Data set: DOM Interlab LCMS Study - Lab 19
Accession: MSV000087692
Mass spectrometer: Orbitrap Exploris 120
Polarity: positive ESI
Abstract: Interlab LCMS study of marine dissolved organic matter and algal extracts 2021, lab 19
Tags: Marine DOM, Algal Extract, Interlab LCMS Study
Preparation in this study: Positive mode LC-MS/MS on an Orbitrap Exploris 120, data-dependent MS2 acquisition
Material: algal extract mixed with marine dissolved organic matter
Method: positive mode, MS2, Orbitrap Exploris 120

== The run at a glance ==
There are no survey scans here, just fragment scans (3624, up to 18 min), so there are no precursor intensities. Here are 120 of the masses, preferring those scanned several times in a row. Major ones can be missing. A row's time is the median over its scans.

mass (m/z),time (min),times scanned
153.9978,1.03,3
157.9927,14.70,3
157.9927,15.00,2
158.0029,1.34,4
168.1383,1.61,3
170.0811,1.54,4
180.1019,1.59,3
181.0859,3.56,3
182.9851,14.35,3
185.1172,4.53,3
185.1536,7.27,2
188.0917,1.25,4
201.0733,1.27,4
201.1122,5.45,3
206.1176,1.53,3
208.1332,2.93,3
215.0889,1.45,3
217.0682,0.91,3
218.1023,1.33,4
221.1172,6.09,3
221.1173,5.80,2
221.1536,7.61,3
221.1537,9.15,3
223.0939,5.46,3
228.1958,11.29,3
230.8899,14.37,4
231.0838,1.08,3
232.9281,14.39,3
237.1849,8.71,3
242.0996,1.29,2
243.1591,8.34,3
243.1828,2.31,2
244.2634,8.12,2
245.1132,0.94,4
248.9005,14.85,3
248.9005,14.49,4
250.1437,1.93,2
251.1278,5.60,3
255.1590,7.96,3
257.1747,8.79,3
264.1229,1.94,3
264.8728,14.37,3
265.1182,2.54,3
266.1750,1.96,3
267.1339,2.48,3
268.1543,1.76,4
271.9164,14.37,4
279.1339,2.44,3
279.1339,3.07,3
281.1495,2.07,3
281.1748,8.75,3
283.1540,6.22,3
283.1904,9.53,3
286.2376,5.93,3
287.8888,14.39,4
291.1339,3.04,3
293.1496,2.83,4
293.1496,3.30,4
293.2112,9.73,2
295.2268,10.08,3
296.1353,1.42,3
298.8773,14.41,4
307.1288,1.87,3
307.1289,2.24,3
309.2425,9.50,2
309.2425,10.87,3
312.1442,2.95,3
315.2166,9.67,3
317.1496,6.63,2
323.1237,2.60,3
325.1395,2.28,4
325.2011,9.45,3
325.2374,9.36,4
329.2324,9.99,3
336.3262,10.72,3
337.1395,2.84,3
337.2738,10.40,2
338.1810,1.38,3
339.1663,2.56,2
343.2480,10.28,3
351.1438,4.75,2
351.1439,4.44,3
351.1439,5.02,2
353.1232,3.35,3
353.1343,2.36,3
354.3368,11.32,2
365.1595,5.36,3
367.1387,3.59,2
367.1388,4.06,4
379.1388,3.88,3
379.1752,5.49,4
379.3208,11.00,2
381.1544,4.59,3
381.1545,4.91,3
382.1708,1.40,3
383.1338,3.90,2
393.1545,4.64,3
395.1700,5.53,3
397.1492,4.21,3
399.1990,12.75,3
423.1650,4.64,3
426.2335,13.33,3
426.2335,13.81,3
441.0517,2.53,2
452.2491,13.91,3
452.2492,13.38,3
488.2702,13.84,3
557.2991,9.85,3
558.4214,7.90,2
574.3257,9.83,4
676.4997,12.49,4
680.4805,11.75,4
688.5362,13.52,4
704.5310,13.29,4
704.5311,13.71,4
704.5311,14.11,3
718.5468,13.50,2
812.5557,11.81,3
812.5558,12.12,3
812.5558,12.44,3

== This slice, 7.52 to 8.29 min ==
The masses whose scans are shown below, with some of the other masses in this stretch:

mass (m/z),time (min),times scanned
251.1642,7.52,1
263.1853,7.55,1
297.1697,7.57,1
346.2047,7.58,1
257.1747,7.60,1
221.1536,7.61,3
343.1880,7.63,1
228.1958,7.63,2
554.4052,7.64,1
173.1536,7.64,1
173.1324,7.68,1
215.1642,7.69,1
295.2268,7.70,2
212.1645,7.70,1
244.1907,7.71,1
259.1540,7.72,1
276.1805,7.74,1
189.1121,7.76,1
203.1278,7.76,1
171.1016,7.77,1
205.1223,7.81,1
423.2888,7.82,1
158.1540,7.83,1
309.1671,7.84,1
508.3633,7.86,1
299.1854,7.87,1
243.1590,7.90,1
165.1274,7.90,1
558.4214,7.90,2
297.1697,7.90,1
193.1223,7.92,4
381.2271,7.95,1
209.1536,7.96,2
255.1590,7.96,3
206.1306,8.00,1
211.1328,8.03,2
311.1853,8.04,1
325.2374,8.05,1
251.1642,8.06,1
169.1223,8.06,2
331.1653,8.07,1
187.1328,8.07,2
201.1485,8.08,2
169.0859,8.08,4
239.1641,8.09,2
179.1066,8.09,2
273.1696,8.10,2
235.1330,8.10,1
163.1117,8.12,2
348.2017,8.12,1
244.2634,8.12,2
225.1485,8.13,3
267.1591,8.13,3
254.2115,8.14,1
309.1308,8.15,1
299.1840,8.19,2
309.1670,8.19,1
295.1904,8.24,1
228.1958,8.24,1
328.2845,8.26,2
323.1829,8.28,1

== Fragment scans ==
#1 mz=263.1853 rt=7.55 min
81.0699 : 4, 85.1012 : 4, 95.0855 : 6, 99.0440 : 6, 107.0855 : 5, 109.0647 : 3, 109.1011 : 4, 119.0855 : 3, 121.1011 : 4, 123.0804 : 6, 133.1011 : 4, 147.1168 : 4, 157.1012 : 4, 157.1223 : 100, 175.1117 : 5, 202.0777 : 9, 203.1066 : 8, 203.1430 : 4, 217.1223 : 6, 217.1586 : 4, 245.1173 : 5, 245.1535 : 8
[M+H]+ of C13H26O5, probably 2-[2-(2-hydroxyethoxy)ethoxy]ethyl heptanoate, CCCCCCC(=O)OCCOCCOCCO. Class: Fatty Acyls.
Chance of each structure for C13H26O5 [M+H]+:
- 0.70 2-[2-(2-hydroxyethoxy)ethoxy]ethyl heptanoate, CCCCCCC(=O)OCCOCCOCCO
- 0.30 none of these
Assigned peaks:
- 175.1117: C12H15O+
- 157.1223: C9H17O2+ from *CCOC(=O)CCCCCC
- 109.1011: C8H13+
- 107.0855: C8H11+
- 99.0440: C5H7O2+
- 95.0855: C7H11+

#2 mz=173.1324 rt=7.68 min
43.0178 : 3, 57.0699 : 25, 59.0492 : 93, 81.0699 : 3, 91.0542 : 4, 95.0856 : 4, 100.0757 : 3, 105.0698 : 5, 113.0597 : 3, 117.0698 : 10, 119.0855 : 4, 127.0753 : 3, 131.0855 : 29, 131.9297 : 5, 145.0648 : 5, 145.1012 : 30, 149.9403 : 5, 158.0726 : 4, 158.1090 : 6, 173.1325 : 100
Composition C13H17+; not identified further. Another ion of the same compound would help confirm this.
Assigned peaks:
- 173.1325: precursor
- 145.1012: C11H13+ (loss of C2H4)
- 131.0855: C10H11+ (loss of C3H6)
- 119.0855: C9H11+ (loss of C4H6)
- 117.0698: C9H9+ (loss of C4H8)
- 105.0698: C8H9+ (loss of C5H8)
- 91.0542: C7H7+ (loss of C6H10)
- 57.0699: C4H9+

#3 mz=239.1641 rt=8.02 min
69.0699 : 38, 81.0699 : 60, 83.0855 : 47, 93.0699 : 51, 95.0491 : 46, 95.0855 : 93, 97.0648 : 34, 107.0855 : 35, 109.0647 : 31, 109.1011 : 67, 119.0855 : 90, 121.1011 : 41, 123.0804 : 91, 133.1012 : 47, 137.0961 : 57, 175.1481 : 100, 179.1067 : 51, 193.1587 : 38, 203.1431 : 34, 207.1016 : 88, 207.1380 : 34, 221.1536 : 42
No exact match. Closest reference: Walleminone, C=C1CC(O)C(O)C(C)C(=O)CC2C1CC2(C)C ([M+H]+ 253.1798), shifted by -14.0157 (-CH2). That gives C14H22O3 ([M+H]+). Treat the relationship as a lead only.
Assigned peaks:
- 221.1536: C14H21O2+ (loss of H2O)
- 203.1431: C14H19O+ (loss of 2 H2O)
- 179.1067: C11H15O2+ (loss of C3H8O)
- 175.1481: C13H19+ (loss of CH2O2 + H2O)
- 133.1012: C10H13+
- 119.0855: C9H11+
- 109.1011: C8H13+
- 109.0647: C7H9O+
- 107.0855: C8H11+
- 97.0648: C6H9O+
- 95.0855: C7H11+
- 95.0491: C6H7O+
- 93.0699: C7H9+
- 83.0855: C6H11+
- 81.0699: C6H9+
- 69.0699: C5H9+

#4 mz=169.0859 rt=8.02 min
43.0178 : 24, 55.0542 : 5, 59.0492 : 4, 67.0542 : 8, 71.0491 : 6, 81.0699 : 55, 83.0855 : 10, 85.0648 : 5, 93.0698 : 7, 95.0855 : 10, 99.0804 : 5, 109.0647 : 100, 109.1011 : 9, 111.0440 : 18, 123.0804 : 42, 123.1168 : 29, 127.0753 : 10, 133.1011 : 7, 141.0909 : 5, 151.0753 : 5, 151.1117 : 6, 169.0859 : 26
Composition C9H13O3+; not identified further.
Assigned peaks:
- 169.0859: precursor
- 151.0753: C9H11O2+ (loss of H2O)
- 141.0909: C8H13O2+ (loss of CO)
- 127.0753: C7H11O2+ (loss of C2H2O)
- 111.0440: C6H7O2+ (loss of C3H6O)
- 109.0647: C7H9O+ (loss of C2H4O2)
- 99.0804: C6H11O+ (loss of C3H2O2)
- 95.0855: C7H11+ (loss of C2H2O3)
- 93.0698: C7H9+ (loss of C2H4O3)
- 85.0648: C5H9O+ (loss of C4H4O2)
- 83.0855: C6H11+ (loss of C3H2O3)
- 81.0699: C6H9+ (loss of C3H4O3)
- 71.0491: C4H7O+ (loss of C5H6O2)
- 67.0542: C5H7+
- 59.0492: C3H7O+
- 55.0542: C4H7+
- 43.0178: C2H3O+

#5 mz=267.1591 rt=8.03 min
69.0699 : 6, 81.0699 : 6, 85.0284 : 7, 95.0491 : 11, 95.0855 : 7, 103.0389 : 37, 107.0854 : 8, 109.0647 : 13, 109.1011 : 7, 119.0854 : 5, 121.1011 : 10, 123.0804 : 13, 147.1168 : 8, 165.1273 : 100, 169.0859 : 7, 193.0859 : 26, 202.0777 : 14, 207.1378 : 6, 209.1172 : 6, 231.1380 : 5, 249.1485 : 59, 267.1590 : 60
Composition C15H23O4+; not identified further.
Assigned peaks:
- 267.1590: precursor
- 249.1485: C15H21O3+ (loss of H2O)
- 231.1380: C15H19O2+ (loss of 2 H2O)
- 209.1172: C12H17O3+ (loss of C3H6O)
- 207.1378: C13H19O2+ (loss of C2H4O2)
- 193.0859: C11H13O3+ (loss of C4H10O)
- 169.0859: C9H13O3+ (loss of C6H10O)
- 165.1273: C11H17O+
- 147.1168: C11H15+
- 119.0854: C9H11+
- 109.1011: C8H13+
- 109.0647: C7H9O+
- 107.0854: C8H11+
- 103.0389: C4H7O3+
- 95.0855: C7H11+
- 95.0491: C6H7O+
- 85.0284: C4H5O2+
- 81.0699: C6H9+
- 69.0699: C5H9+

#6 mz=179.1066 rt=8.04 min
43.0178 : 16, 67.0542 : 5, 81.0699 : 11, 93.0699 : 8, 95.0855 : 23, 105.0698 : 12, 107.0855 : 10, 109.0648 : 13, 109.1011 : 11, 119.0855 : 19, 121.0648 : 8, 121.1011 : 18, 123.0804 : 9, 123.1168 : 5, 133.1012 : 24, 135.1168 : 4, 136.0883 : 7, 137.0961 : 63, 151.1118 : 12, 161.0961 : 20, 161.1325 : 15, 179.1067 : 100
Composition C11H15O2+; not identified further. Class: Organooxygen compounds.
Assigned peaks:
- 179.1067: precursor
- 161.0961: C11H13O+ (loss of H2O)
- 151.1118: C10H15O+ (loss of CO)
- 136.0883: C9H12O+•
- 135.1168: C10H15+ (loss of CO2)
- 133.1012: C10H13+ (loss of CH2O2)
- 121.0648: C8H9O+ (loss of C3H6O)
- 119.0855: C9H11+ (loss of C2H4O2)
- 109.1011: C8H13+ (loss of C3H2O2)
- 109.0648: C7H9O+ (loss of C4H6O)
- 107.0855: C8H11+ (loss of C3H4O2)
- 105.0698: C8H9+ (loss of C3H6O2)
- 95.0855: C7H11+ (loss of C4H4O2)
- 93.0699: C7H9+ (loss of C4H6O2)
- 81.0699: C6H9+ (loss of C5H6O2)
- 67.0542: C5H7+
- 43.0178: C2H3O+

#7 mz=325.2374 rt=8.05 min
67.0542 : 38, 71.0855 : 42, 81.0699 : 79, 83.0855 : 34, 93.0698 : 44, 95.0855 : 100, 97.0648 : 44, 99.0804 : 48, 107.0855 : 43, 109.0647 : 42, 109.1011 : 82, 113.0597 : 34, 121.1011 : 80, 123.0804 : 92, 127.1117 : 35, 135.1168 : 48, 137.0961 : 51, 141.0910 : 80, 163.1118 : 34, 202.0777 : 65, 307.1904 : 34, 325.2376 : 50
Likely formula C19H32O4 ([M+H]+, ion C19H33O4+).
Assigned peaks:
- 325.2376: precursor
- 163.1118: C11H15O+
- 141.0910: C8H13O2+
- 135.1168: C10H15+
- 127.1117: C8H15O+
- 113.0597: C6H9O2+
- 109.1011: C8H13+
- 109.0647: C7H9O+
- 107.0855: C8H11+
- 99.0804: C6H11O+
- 97.0648: C6H9O+
- 95.0855: C7H11+
- 93.0698: C7H9+
- 83.0855: C6H11+
- 81.0699: C6H9+
- 71.0855: C5H11+
- 67.0542: C5H7+

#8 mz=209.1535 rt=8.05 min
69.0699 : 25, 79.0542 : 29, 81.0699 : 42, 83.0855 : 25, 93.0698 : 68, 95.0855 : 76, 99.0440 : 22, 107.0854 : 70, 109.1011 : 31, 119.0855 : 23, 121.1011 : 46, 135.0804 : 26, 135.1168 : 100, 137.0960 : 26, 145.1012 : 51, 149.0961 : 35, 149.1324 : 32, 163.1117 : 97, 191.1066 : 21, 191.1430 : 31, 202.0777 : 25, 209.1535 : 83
Composition C13H21O2+; not identified further.
Assigned peaks:
- 209.1535: precursor
- 191.1430: C13H19O+ (loss of H2O)
- 163.1117: C11H15O+ (loss of C2H6O)
- 149.1324: C11H17+ (loss of C2H4O2)
- 149.0961: C10H13O+ (loss of C3H8O)
- 145.1012: C11H13+
- 135.1168: C10H15+ (loss of C3H6O2)
- 135.0804: C9H11O+ (loss of C4H10O)
- 119.0855: C9H11+ (loss of C4H10O2)
- 109.1011: C8H13+
- 107.0854: C8H11+
- 99.0440: C5H7O2+
- 95.0855: C7H11+
- 93.0698: C7H9+
- 83.0855: C6H11+
- 81.0699: C6H9+
- 79.0542: C6H7+
- 69.0699: C5H9+

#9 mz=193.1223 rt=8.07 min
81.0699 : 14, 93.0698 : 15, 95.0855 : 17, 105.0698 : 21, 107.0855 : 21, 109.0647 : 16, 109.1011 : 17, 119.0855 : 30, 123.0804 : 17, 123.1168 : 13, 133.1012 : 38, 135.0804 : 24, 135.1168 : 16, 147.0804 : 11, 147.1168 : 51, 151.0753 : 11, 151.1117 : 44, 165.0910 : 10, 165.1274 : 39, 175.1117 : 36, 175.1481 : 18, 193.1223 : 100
Composition C12H17O2+; not identified further.
Assigned peaks:
- 193.1223: precursor
- 175.1117: C12H15O+ (loss of H2O)
- 165.1274: C11H17O+ (loss of CO)
- 165.0910: C10H13O2+ (loss of C2H4)
- 151.1117: C10H15O+ (loss of C2H2O)
- 151.0753: C9H11O2+ (loss of C3H6)
- 147.1168: C11H15+ (loss of CH2O2)
- 147.0804: C10H11O+ (loss of C2H6O)
- 135.1168: C10H15+ (loss of C2H2O2)
- 135.0804: C9H11O+ (loss of C3H6O)
- 133.1012: C10H13+ (loss of C2H4O2)
- 119.0855: C9H11+ (loss of C3H6O2)
- 109.1011: C8H13+ (loss of C4H4O2)
- 109.0647: C7H9O+ (loss of C5H8O)
- 107.0855: C8H11+ (loss of C4H6O2)
- 105.0698: C8H9+ (loss of C4H8O2)
- 95.0855: C7H11+ (loss of C5H6O2)
- 93.0698: C7H9+
- 81.0699: C6H9+

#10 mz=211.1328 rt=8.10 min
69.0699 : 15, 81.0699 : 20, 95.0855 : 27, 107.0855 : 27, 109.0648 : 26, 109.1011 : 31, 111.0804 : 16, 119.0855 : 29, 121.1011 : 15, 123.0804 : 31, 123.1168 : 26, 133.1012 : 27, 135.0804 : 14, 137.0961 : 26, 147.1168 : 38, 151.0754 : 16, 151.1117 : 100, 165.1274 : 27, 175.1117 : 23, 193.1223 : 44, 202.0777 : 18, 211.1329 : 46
Likely formula C12H18O3 ([M+H]+, ion C12H19O3+).
Assigned peaks:
- 211.1329: precursor
- 193.1223: C12H17O2+ (loss of H2O)
- 175.1117: C12H15O+ (loss of 2 H2O)
- 165.1274: C11H17O+ (loss of CH2O2)
- 151.1117: C10H15O+ (loss of C2H4O2)
- 151.0754: C9H11O2+ (loss of C3H8O)
- 147.1168: C11H15+ (loss of CH2O2 + H2O)
- 135.0804: C9H11O+ (loss of C3H8O2)
- 133.1012: C10H13+ (loss of C2H6O3)
- 119.0855: C9H11+ (loss of C3H8O3)
- 111.0804: C7H11O+
- 109.1011: C8H13+
- 109.0648: C7H9O+
- 107.0855: C8H11+
- 95.0855: C7H11+
- 81.0699: C6H9+
- 69.0699: C5H9+

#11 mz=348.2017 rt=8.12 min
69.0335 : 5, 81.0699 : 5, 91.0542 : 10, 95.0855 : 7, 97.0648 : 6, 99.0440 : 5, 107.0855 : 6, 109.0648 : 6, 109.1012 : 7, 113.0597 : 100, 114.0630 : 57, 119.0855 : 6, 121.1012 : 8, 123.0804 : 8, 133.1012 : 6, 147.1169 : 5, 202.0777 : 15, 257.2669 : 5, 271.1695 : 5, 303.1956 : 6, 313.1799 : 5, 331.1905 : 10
Tentatively Tetraethylene glycol dimethacrylate, C=C(C)C(=O)OCCOCCOCCOCCOC(=O)C(=C)C or a related isomer (C16H26O7, [M+NH4]+).
Chance of each structure for C16H26O7 [M+NH4]+:
- 0.42 Tetraethylene glycol dimethacrylate, C=C(C)C(=O)OCCOCCOCCOCCOC(=O)C(=C)C
- 0.58 none of these
Assigned peaks:
- 147.1169: C11H15+
- 133.1012: C10H13+
- 119.0855: C9H11+
- 113.0597: C6H9O2+
- 109.1012: C8H13+
- 109.0648: C7H9O+
- 107.0855: C8H11+
- 99.0440: C5H7O2+
- 97.0648: C6H9O+
- 95.0855: C7H11+
- 91.0542: C7H7+
- 81.0699: C6H9+
- 69.0335: C4H5O+

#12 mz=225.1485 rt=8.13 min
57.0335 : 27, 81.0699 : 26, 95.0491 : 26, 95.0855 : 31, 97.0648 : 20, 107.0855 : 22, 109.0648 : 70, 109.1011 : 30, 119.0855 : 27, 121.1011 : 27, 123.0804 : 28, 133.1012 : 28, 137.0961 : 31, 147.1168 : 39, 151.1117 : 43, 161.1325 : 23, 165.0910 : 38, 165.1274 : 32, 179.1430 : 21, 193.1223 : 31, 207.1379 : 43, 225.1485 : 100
Likely formula C13H20O3 ([M+H]+, ion C13H21O3+).
Assigned peaks:
- 225.1485: precursor
- 207.1379: C13H19O2+ (loss of H2O)
- 193.1223: C12H17O2+ (loss of CH4O)
- 179.1430: C12H19O+ (loss of CH2O2)
- 165.1274: C11H17O+ (loss of C2H4O2)
- 165.0910: C10H13O2+ (loss of C3H8O)
- 161.1325: C12H17+ (loss of CH2O2 + H2O)
- 151.1117: C10H15O+ (loss of C3H6O2)
- 147.1168: C11H15+ (loss of C2H6O3)
- 133.1012: C10H13+ (loss of C3H8O3)
- 119.0855: C9H11+
- 109.1011: C8H13+
- 109.0648: C7H9O+
- 107.0855: C8H11+
- 97.0648: C6H9O+
- 95.0855: C7H11+
- 95.0491: C6H7O+
- 81.0699: C6H9+
- 57.0335: C3H5O+

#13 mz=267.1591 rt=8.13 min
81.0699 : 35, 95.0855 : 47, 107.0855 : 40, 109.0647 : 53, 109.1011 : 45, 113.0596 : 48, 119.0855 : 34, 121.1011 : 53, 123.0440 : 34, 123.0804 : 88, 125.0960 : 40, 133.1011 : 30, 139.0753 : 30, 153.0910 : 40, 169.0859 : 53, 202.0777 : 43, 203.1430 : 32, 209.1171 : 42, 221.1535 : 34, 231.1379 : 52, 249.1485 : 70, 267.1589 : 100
Composition C15H23O4+; not identified further.
Assigned peaks:
- 267.1589: precursor
- 249.1485: C15H21O3+ (loss of H2O)
- 231.1379: C15H19O2+ (loss of 2 H2O)
- 221.1535: C14H21O2+ (loss of CH2O2)
- 209.1171: C12H17O3+ (loss of C3H6O)
- 203.1430: C14H19O+ (loss of CH2O2 + H2O)
- 169.0859: C9H13O3+ (loss of C6H10O)
- 153.0910: C9H13O2+
- 139.0753: C8H11O2+
- 133.1011: C10H13+
- 125.0960: C8H13O+
- 123.0440: C7H7O2+
- 119.0855: C9H11+
- 113.0596: C6H9O2+
- 109.1011: C8H13+
- 109.0647: C7H9O+
- 107.0855: C8H11+
- 95.0855: C7H11+
- 81.0699: C6H9+

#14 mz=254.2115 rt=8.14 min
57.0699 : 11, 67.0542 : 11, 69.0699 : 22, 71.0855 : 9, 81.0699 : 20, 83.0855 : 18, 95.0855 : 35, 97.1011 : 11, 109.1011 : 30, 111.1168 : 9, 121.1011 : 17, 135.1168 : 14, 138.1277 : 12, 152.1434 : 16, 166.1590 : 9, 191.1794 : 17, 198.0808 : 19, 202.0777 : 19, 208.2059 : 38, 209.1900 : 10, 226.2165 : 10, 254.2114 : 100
Composition C15H28NO2+; not identified further.
Assigned peaks:
- 254.2114: precursor
- 226.2165: C14H28NO+ (loss of CO)
- 209.1900: C14H25O+ (loss of CH3NO)
- 208.2059: C14H26N+ (loss of CH2O2)
- 191.1794: C14H23+ (loss of CH5NO2)
- 166.1590: C11H20N+ (loss of C4H8O2)
- 152.1434: C10H18N+
- 138.1277: C9H16N+
- 135.1168: C10H15+
- 111.1168: C8H15+
- 109.1011: C8H13+
- 97.1011: C7H13+
- 95.0855: C7H11+
- 83.0855: C6H11+
- 81.0699: C6H9+
- 71.0855: C5H11+
- 69.0699: C5H9+
- 67.0542: C5H7+
- 57.0699: C4H9+

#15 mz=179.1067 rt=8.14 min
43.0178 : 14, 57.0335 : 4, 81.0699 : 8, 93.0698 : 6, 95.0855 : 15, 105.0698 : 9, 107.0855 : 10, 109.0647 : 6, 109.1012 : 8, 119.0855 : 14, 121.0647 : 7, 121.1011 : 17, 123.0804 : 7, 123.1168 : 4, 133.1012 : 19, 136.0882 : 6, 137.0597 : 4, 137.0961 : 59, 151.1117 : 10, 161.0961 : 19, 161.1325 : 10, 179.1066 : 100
Composition C11H15O2+; not identified further. Class: Organooxygen compounds.
Assigned peaks:
- 179.1066: precursor
- 161.0961: C11H13O+ (loss of H2O)
- 151.1117: C10H15O+ (loss of CO)
- 137.0597: C8H9O2+ (loss of C3H6)
- 136.0882: C9H12O+•
- 133.1012: C10H13+ (loss of CH2O2)
- 121.0647: C8H9O+ (loss of C3H6O)
- 119.0855: C9H11+ (loss of C2H4O2)
- 109.1012: C8H13+ (loss of C3H2O2)
- 109.0647: C7H9O+ (loss of C4H6O)
- 107.0855: C8H11+ (loss of C3H4O2)
- 105.0698: C8H9+ (loss of C3H6O2)
- 95.0855: C7H11+ (loss of C4H4O2)
- 93.0698: C7H9+ (loss of C4H6O2)
- 81.0699: C6H9+ (loss of C5H6O2)
- 57.0335: C3H5O+
- 43.0178: C2H3O+

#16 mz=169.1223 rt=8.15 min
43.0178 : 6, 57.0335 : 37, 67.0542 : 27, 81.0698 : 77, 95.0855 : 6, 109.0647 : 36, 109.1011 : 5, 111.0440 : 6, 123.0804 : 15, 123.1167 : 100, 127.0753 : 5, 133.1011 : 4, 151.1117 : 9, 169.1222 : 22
Likely formula C10H16O2 ([M+H]+, ion C10H17O2+).
Chance of each structure for C10H16O2 [M+H]+:
- 0.10 Chrysanthemic acid, CC(C)=CC1C(C(=O)O)C1(C)C
- 0.07 CC1COC(=O)C2C(C)CCC12
- 0.83 none of these
Assigned peaks:
- 169.1222: precursor
- 151.1117: C10H15O+ (loss of H2O)
- 133.1011: C10H13+ (loss of 2 H2O)
- 127.0753: C7H11O2+ (loss of C3H6)
- 111.0440: C6H7O2+ (loss of C4H10)
- 109.1011: C8H13+ (loss of C2H4O2)
- 109.0647: C7H9O+ (loss of C3H8O)
- 95.0855: C7H11+ (loss of C3H6O2)
- 81.0698: C6H9+ (loss of C4H8O2)
- 67.0542: C5H7+
- 57.0335: C3H5O+
- 43.0178: C2H3O+

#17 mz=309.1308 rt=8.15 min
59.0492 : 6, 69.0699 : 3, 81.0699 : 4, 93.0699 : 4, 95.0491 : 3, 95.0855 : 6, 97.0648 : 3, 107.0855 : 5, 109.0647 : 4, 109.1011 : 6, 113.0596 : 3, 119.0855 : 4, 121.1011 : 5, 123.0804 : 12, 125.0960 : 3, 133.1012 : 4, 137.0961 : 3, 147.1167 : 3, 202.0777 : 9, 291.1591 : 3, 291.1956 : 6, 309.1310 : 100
Composition C14H22NaO6+; not identified further. Another ion of the same compound would help confirm this.
Assigned peaks:
- 309.1310: precursor
- 147.1167: C11H15+
- 133.1012: C10H13+
- 125.0960: C8H13O+
- 119.0855: C9H11+
- 113.0596: C6H9O2+
- 109.1011: C8H13+
- 109.0647: C7H9O+
- 107.0855: C8H11+
- 97.0648: C6H9O+
- 95.0855: C7H11+
- 95.0491: C6H7O+
- 93.0699: C7H9+
- 81.0699: C6H9+
- 69.0699: C5H9+
- 59.0492: C3H7O+

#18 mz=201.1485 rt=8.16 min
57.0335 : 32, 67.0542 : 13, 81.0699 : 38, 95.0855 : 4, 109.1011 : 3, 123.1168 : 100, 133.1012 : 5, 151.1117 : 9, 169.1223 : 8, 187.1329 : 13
Likely formula C11H20O3 ([M+H]+, ion C11H21O3+).
Assigned peaks:
- 187.1329: C10H19O3+ (loss of CH2)
- 169.1223: C10H17O2+ (loss of CH4O)
- 151.1117: C10H15O+
- 133.1012: C10H13+
- 81.0699: C6H9+
- 67.0542: C5H7+
- 57.0335: C3H5O+

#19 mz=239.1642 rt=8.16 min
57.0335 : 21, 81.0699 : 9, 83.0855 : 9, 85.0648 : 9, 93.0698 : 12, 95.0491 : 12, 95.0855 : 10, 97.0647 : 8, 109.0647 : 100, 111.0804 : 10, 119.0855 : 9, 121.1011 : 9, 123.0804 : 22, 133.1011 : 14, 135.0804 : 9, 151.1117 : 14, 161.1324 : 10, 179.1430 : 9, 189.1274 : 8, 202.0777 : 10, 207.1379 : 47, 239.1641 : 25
Composition C14H23O3+; not identified further.
Assigned peaks:
- 239.1641: precursor
- 207.1379: C13H19O2+ (loss of CH4O)
- 189.1274: C13H17O+
- 179.1430: C12H19O+ (loss of C2H4O2)
- 161.1324: C12H17+ (loss of C2H6O3)
- 151.1117: C10H15O+ (loss of C4H8O2)
- 135.0804: C9H11O+
- 133.1011: C10H13+
- 119.0855: C9H11+
- 111.0804: C7H11O+
- 109.0647: C7H9O+
- 97.0647: C6H9O+
- 95.0855: C7H11+
- 95.0491: C6H7O+
- 93.0698: C7H9+
- 85.0648: C5H9O+
- 83.0855: C6H11+
- 81.0699: C6H9+
- 57.0335: C3H5O+

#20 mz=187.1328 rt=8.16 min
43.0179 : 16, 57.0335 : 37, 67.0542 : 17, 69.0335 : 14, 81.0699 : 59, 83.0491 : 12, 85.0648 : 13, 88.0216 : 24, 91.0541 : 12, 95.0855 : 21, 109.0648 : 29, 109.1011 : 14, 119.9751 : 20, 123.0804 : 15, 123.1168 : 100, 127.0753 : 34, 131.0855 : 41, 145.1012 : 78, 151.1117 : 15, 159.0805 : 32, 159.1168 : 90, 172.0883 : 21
Likely formula C10H18O3 ([M+H]+, ion C10H19O3+).
Assigned peaks:
- 151.1117: C10H15O+ (loss of 2 H2O)
- 127.0753: C7H11O2+ (loss of C3H8O)
- 109.1011: C8H13+ (loss of C2H6O3)
- 109.0648: C7H9O+
- 95.0855: C7H11+ (loss of C3H8O3)
- 91.0541: C7H7+
- 85.0648: C5H9O+
- 83.0491: C5H7O+
- 81.0699: C6H9+
- 69.0335: C4H5O+
- 67.0542: C5H7+
- 57.0335: C3H5O+
- 43.0179: C2H3O+

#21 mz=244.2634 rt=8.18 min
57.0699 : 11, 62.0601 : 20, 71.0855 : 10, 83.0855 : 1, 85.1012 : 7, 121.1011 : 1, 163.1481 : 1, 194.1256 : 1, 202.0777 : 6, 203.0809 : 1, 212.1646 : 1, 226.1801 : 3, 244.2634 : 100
Likely formula C15H33NO ([M+H]+, ion C15H34NO+).
Chance of each structure for C15H33NO [M+H]+:
- 0.15 2-(tridecan-2-ylamino)ethanol, CCCCCCCCCCCC(C)NCCO
- 0.85 none of these
Assigned peaks:
- 244.2634: precursor
- 85.1012: C6H13+
- 83.0855: C6H11+
- 71.0855: C5H11+
- 62.0601: C2H8NO+
- 57.0699: C4H9+

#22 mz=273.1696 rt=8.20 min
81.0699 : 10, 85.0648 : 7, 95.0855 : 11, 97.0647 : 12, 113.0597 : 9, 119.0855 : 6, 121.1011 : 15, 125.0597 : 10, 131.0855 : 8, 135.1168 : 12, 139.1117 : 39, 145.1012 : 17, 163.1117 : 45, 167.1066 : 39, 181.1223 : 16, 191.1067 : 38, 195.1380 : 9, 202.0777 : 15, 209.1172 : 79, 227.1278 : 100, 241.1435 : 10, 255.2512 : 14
Likely formula C14H24O5 ([M+H]+, ion C14H25O5+).
Assigned peaks:
- 241.1435: C13H21O4+ (loss of CH4O)
- 227.1278: C12H19O4+ (loss of C2H6O)
- 209.1172: C12H17O3+
- 195.1380: C12H19O2+ (loss of C2H6O3)
- 191.1067: C12H15O2+
- 181.1223: C11H17O2+ (loss of C3H8O3)
- 167.1066: C10H15O2+
- 163.1117: C11H15O+
- 145.1012: C11H13+
- 139.1117: C9H15O+
- 135.1168: C10H15+
- 131.0855: C10H11+
- 125.0597: C7H9O2+
- 119.0855: C9H11+
- 113.0597: C6H9O2+
- 97.0647: C6H9O+
- 95.0855: C7H11+
- 85.0648: C5H9O+
- 81.0699: C6H9+

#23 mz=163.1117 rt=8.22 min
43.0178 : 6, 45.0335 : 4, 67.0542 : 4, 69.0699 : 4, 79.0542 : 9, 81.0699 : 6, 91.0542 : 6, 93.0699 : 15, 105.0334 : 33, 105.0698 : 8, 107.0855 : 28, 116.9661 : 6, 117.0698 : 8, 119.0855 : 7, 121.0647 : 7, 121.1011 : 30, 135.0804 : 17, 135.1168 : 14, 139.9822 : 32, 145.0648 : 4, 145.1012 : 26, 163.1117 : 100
Composition C11H15O+; not identified further.
Assigned peaks:
- 163.1117: precursor
- 145.1012: C11H13+ (loss of H2O)
- 135.1168: C10H15+ (loss of CO)
- 135.0804: C9H11O+ (loss of C2H4)
- 121.0647: C8H9O+ (loss of C3H6)
- 119.0855: C9H11+ (loss of C2H4O)
- 117.0698: C9H9+ (loss of C2H6O)
- 107.0855: C8H11+ (loss of C3H4O)
- 105.0698: C8H9+ (loss of C3H6O)
- 105.0334: C7H5O+ (loss of C4H10)
- 93.0699: C7H9+ (loss of C4H6O)
- 91.0542: C7H7+ (loss of C4H8O)
- 81.0699: C6H9+ (loss of C5H6O)
- 79.0542: C6H7+ (loss of C5H8O)
- 69.0699: C5H9+ (loss of C6H6O)
- 67.0542: C5H7+ (loss of C6H8O)
- 45.0335: C2H5O+
- 43.0178: C2H3O+

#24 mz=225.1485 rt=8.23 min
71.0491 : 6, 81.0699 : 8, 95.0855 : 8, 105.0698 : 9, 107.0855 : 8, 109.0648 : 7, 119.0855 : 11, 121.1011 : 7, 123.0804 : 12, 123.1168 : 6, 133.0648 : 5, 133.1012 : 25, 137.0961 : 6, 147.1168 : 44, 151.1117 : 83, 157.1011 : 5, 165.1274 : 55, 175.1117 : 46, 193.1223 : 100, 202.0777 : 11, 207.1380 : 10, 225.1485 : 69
Composition C13H21O3+; not identified further.
Assigned peaks:
- 225.1485: precursor
- 207.1380: C13H19O2+ (loss of H2O)
- 193.1223: C12H17O2+ (loss of CH4O)
- 175.1117: C12H15O+
- 165.1274: C11H17O+ (loss of C2H4O2)
- 157.1011: C12H13+
- 151.1117: C10H15O+ (loss of C3H6O2)
- 147.1168: C11H15+ (loss of C2H6O3)
- 133.1012: C10H13+ (loss of C3H8O3)
- 119.0855: C9H11+
- 109.0648: C7H9O+
- 107.0855: C8H11+
- 105.0698: C8H9+
- 95.0855: C7H11+
- 81.0699: C6H9+
- 71.0491: C4H7O+

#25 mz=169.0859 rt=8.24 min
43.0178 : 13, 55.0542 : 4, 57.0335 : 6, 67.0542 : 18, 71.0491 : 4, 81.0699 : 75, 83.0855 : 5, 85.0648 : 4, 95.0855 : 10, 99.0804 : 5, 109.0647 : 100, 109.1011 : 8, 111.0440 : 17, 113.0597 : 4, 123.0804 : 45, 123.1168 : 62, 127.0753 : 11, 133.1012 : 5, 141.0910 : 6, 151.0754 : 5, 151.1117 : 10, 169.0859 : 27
Composition C9H13O3+; not identified further.
Assigned peaks:
- 169.0859: precursor
- 151.0754: C9H11O2+ (loss of H2O)
- 141.0910: C8H13O2+ (loss of CO)
- 127.0753: C7H11O2+ (loss of C2H2O)
- 113.0597: C6H9O2+ (loss of C3H4O)
- 111.0440: C6H7O2+ (loss of C3H6O)
- 109.0647: C7H9O+ (loss of C2H4O2)
- 99.0804: C6H11O+ (loss of C3H2O2)
- 95.0855: C7H11+ (loss of C2H2O3)
- 83.0855: C6H11+ (loss of C3H2O3)
- 81.0699: C6H9+ (loss of C3H4O3)
- 67.0542: C5H7+
- 57.0335: C3H5O+
- 43.0178: C2H3O+

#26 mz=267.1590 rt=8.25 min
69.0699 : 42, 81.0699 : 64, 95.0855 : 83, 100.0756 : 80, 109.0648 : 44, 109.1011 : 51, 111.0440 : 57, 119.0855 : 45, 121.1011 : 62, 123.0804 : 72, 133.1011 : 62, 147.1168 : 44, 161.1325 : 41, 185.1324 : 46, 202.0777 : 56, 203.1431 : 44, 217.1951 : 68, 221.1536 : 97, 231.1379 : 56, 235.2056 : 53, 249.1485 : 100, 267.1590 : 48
Composition C15H23O4+; not identified further.
Assigned peaks:
- 267.1590: precursor
- 249.1485: C15H21O3+ (loss of H2O)
- 231.1379: C15H19O2+ (loss of 2 H2O)
- 221.1536: C14H21O2+ (loss of CH2O2)
- 203.1431: C14H19O+ (loss of CH2O2 + H2O)
- 185.1324: C14H17+
- 161.1325: C12H17+
- 147.1168: C11H15+
- 133.1011: C10H13+
- 119.0855: C9H11+
- 111.0440: C6H7O2+
- 109.1011: C8H13+
- 109.0648: C7H9O+
- 95.0855: C7H11+
- 81.0699: C6H9+
- 69.0699: C5H9+

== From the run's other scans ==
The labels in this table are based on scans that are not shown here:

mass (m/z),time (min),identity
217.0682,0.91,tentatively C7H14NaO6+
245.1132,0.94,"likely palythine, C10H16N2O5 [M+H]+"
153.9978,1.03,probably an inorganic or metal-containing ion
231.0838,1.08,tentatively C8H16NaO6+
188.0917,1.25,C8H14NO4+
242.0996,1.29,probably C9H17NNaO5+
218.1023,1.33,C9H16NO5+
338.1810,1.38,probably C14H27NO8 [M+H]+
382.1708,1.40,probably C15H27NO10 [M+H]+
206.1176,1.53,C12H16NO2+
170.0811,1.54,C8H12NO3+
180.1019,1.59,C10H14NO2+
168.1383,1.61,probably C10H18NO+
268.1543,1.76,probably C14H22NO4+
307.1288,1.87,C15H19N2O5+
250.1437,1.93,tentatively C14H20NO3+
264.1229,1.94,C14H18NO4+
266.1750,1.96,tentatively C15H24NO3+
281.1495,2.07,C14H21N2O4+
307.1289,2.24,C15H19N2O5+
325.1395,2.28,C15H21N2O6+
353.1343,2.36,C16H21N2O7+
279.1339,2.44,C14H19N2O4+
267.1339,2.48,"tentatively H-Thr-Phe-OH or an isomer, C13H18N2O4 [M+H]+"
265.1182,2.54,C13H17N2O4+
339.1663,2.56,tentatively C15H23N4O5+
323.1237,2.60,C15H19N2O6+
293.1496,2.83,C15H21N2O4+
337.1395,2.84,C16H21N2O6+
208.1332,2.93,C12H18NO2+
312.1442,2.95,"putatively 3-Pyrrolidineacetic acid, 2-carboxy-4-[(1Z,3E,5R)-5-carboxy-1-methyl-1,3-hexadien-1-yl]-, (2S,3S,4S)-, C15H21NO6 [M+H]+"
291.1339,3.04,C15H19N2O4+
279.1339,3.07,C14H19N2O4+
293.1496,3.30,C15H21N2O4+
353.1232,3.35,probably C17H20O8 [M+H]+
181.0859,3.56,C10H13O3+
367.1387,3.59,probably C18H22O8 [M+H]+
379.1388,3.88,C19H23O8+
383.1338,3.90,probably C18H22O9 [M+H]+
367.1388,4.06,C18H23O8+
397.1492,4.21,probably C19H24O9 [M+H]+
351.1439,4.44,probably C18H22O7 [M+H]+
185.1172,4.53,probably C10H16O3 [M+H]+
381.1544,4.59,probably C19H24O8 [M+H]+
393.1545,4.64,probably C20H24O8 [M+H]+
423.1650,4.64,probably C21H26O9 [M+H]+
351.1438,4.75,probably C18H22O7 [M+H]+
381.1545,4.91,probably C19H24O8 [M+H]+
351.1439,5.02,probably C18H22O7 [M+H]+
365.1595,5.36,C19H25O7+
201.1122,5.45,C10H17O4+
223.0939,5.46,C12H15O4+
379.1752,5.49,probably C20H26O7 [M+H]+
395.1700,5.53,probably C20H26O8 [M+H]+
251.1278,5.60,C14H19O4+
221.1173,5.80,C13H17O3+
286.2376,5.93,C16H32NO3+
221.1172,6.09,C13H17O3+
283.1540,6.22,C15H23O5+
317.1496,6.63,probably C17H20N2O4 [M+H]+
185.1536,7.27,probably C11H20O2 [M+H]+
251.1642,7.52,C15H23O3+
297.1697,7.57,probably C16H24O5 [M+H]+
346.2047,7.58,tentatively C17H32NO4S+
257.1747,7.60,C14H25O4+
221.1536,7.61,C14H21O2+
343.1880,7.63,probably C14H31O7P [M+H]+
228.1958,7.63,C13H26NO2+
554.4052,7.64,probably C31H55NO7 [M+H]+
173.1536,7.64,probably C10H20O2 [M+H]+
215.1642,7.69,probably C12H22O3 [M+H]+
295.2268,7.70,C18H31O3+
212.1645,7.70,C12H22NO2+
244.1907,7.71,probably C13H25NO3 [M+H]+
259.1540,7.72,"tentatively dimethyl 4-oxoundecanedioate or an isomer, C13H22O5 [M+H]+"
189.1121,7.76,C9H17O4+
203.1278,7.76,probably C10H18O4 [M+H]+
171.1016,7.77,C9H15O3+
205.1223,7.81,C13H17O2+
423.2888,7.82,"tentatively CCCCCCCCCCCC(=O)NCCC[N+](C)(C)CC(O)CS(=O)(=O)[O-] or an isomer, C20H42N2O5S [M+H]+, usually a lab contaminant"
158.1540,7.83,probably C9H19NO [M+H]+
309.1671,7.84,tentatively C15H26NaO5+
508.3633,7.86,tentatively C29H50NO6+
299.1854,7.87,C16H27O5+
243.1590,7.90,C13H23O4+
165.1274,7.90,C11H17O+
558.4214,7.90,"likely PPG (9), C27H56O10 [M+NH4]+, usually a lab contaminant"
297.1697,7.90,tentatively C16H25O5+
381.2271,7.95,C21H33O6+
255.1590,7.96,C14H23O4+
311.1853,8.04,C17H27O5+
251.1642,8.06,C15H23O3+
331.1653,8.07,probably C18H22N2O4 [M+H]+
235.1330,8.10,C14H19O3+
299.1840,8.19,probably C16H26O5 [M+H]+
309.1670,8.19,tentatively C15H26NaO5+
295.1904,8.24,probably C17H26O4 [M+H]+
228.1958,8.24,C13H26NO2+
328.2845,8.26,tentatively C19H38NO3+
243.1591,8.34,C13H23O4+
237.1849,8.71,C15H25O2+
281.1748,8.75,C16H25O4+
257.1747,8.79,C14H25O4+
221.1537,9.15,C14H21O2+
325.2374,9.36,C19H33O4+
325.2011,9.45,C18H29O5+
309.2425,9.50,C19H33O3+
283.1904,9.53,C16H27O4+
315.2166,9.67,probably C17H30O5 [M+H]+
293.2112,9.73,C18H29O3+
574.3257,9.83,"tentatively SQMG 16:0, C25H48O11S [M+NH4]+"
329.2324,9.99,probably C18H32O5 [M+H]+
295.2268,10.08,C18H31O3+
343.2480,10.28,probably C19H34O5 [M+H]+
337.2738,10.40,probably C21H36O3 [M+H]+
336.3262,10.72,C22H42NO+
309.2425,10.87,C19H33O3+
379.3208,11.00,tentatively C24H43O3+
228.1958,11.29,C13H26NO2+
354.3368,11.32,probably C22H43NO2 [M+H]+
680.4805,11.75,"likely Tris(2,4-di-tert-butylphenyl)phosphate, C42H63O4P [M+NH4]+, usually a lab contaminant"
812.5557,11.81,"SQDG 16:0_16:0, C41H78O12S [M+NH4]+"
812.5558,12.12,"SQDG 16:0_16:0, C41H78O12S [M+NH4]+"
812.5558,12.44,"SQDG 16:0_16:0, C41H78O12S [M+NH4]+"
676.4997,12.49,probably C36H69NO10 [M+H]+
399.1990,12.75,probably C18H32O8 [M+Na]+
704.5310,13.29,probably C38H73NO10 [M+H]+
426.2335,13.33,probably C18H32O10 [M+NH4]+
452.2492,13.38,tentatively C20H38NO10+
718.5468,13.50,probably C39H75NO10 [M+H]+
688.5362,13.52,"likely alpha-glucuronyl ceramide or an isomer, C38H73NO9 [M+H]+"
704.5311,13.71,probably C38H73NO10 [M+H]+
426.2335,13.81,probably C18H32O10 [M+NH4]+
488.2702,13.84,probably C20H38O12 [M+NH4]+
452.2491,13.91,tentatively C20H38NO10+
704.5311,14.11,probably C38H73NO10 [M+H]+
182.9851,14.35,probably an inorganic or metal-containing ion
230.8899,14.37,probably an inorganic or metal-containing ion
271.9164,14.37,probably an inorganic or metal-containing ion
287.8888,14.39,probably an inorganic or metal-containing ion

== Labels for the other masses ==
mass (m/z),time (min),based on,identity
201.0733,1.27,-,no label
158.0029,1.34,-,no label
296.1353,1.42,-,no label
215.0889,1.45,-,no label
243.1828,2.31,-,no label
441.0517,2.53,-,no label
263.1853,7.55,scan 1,"likely 2-[2-(2-hydroxyethoxy)ethoxy]ethyl heptanoate, C13H26O5 [M+H]+, usually a lab contaminant"
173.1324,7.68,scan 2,probably C13H17+
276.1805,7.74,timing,probably [M+NH4]+ of the molecule that gives 259.1540 (tentatively dimethyl 4-oxoundecanedioate or an isomer)
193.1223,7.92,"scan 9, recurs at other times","C12H17O2+ (perhaps background, or a peak's tail)"
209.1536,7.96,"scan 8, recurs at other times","C13H21O2+ (perhaps background, or a peak's tail)"
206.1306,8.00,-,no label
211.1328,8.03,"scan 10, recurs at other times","probably C12H18O3 [M+H]+ (perhaps background, or a peak's tail)"
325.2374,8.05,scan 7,probably C19H32O4 [M+H]+
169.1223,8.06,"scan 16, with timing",probably [M+H-H2O]+ of the molecule that gives 187.1328 (C10H18O3)
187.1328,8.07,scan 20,probably C10H18O3 [M+H]+
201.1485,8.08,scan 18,probably C11H20O3 [M+H]+
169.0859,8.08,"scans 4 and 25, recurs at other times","C9H13O3+ (perhaps background, or a peak's tail)"
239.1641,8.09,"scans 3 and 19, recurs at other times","probably C14H22O3 [M+H]+ (perhaps background, or a peak's tail)"
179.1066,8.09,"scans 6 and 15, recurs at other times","C11H15O2+ (perhaps background, or a peak's tail)"
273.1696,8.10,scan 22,probably C14H24O5 [M+H]+
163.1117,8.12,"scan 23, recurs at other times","C11H15O+ (perhaps background, or a peak's tail)"
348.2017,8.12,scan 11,"tentatively Tetraethylene glycol dimethacrylate or an isomer, C16H26O7 [M+NH4]+, usually a lab contaminant"
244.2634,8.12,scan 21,probably C15H33NO [M+H]+
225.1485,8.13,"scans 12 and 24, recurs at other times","probably C13H20O3 [M+H]+ (perhaps background, or a peak's tail)"
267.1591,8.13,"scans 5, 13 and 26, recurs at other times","C15H23O4+ (perhaps background, or a peak's tail)"
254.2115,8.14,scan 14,C15H28NO2+
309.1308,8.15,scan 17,probably C14H22NaO6+
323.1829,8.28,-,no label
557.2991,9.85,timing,probably [M+H]+ of the molecule that gives 574.3257 (tentatively SQMG 16:0)
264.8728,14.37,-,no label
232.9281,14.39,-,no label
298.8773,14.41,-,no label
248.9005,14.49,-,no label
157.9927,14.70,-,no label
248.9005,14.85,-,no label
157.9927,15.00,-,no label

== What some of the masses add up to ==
- At 7.72 min, 2 masses probably come from one molecule, tentatively dimethyl 4-oxoundecanedioate or an isomer (C13H22O5): 259.1540 [M+H]+ and 276.1805 [M+NH4]+.
- At 8.07 min, 2 masses probably come from one molecule, C10H18O3: 187.1328 [M+H]+ and 169.1223 [M+H-H2O]+.
- At 9.83 min, 2 masses probably come from one molecule, tentatively SQMG 16:0 (C25H48O11S): 574.3257 [M+NH4]+ and 557.2991 [M+H]+.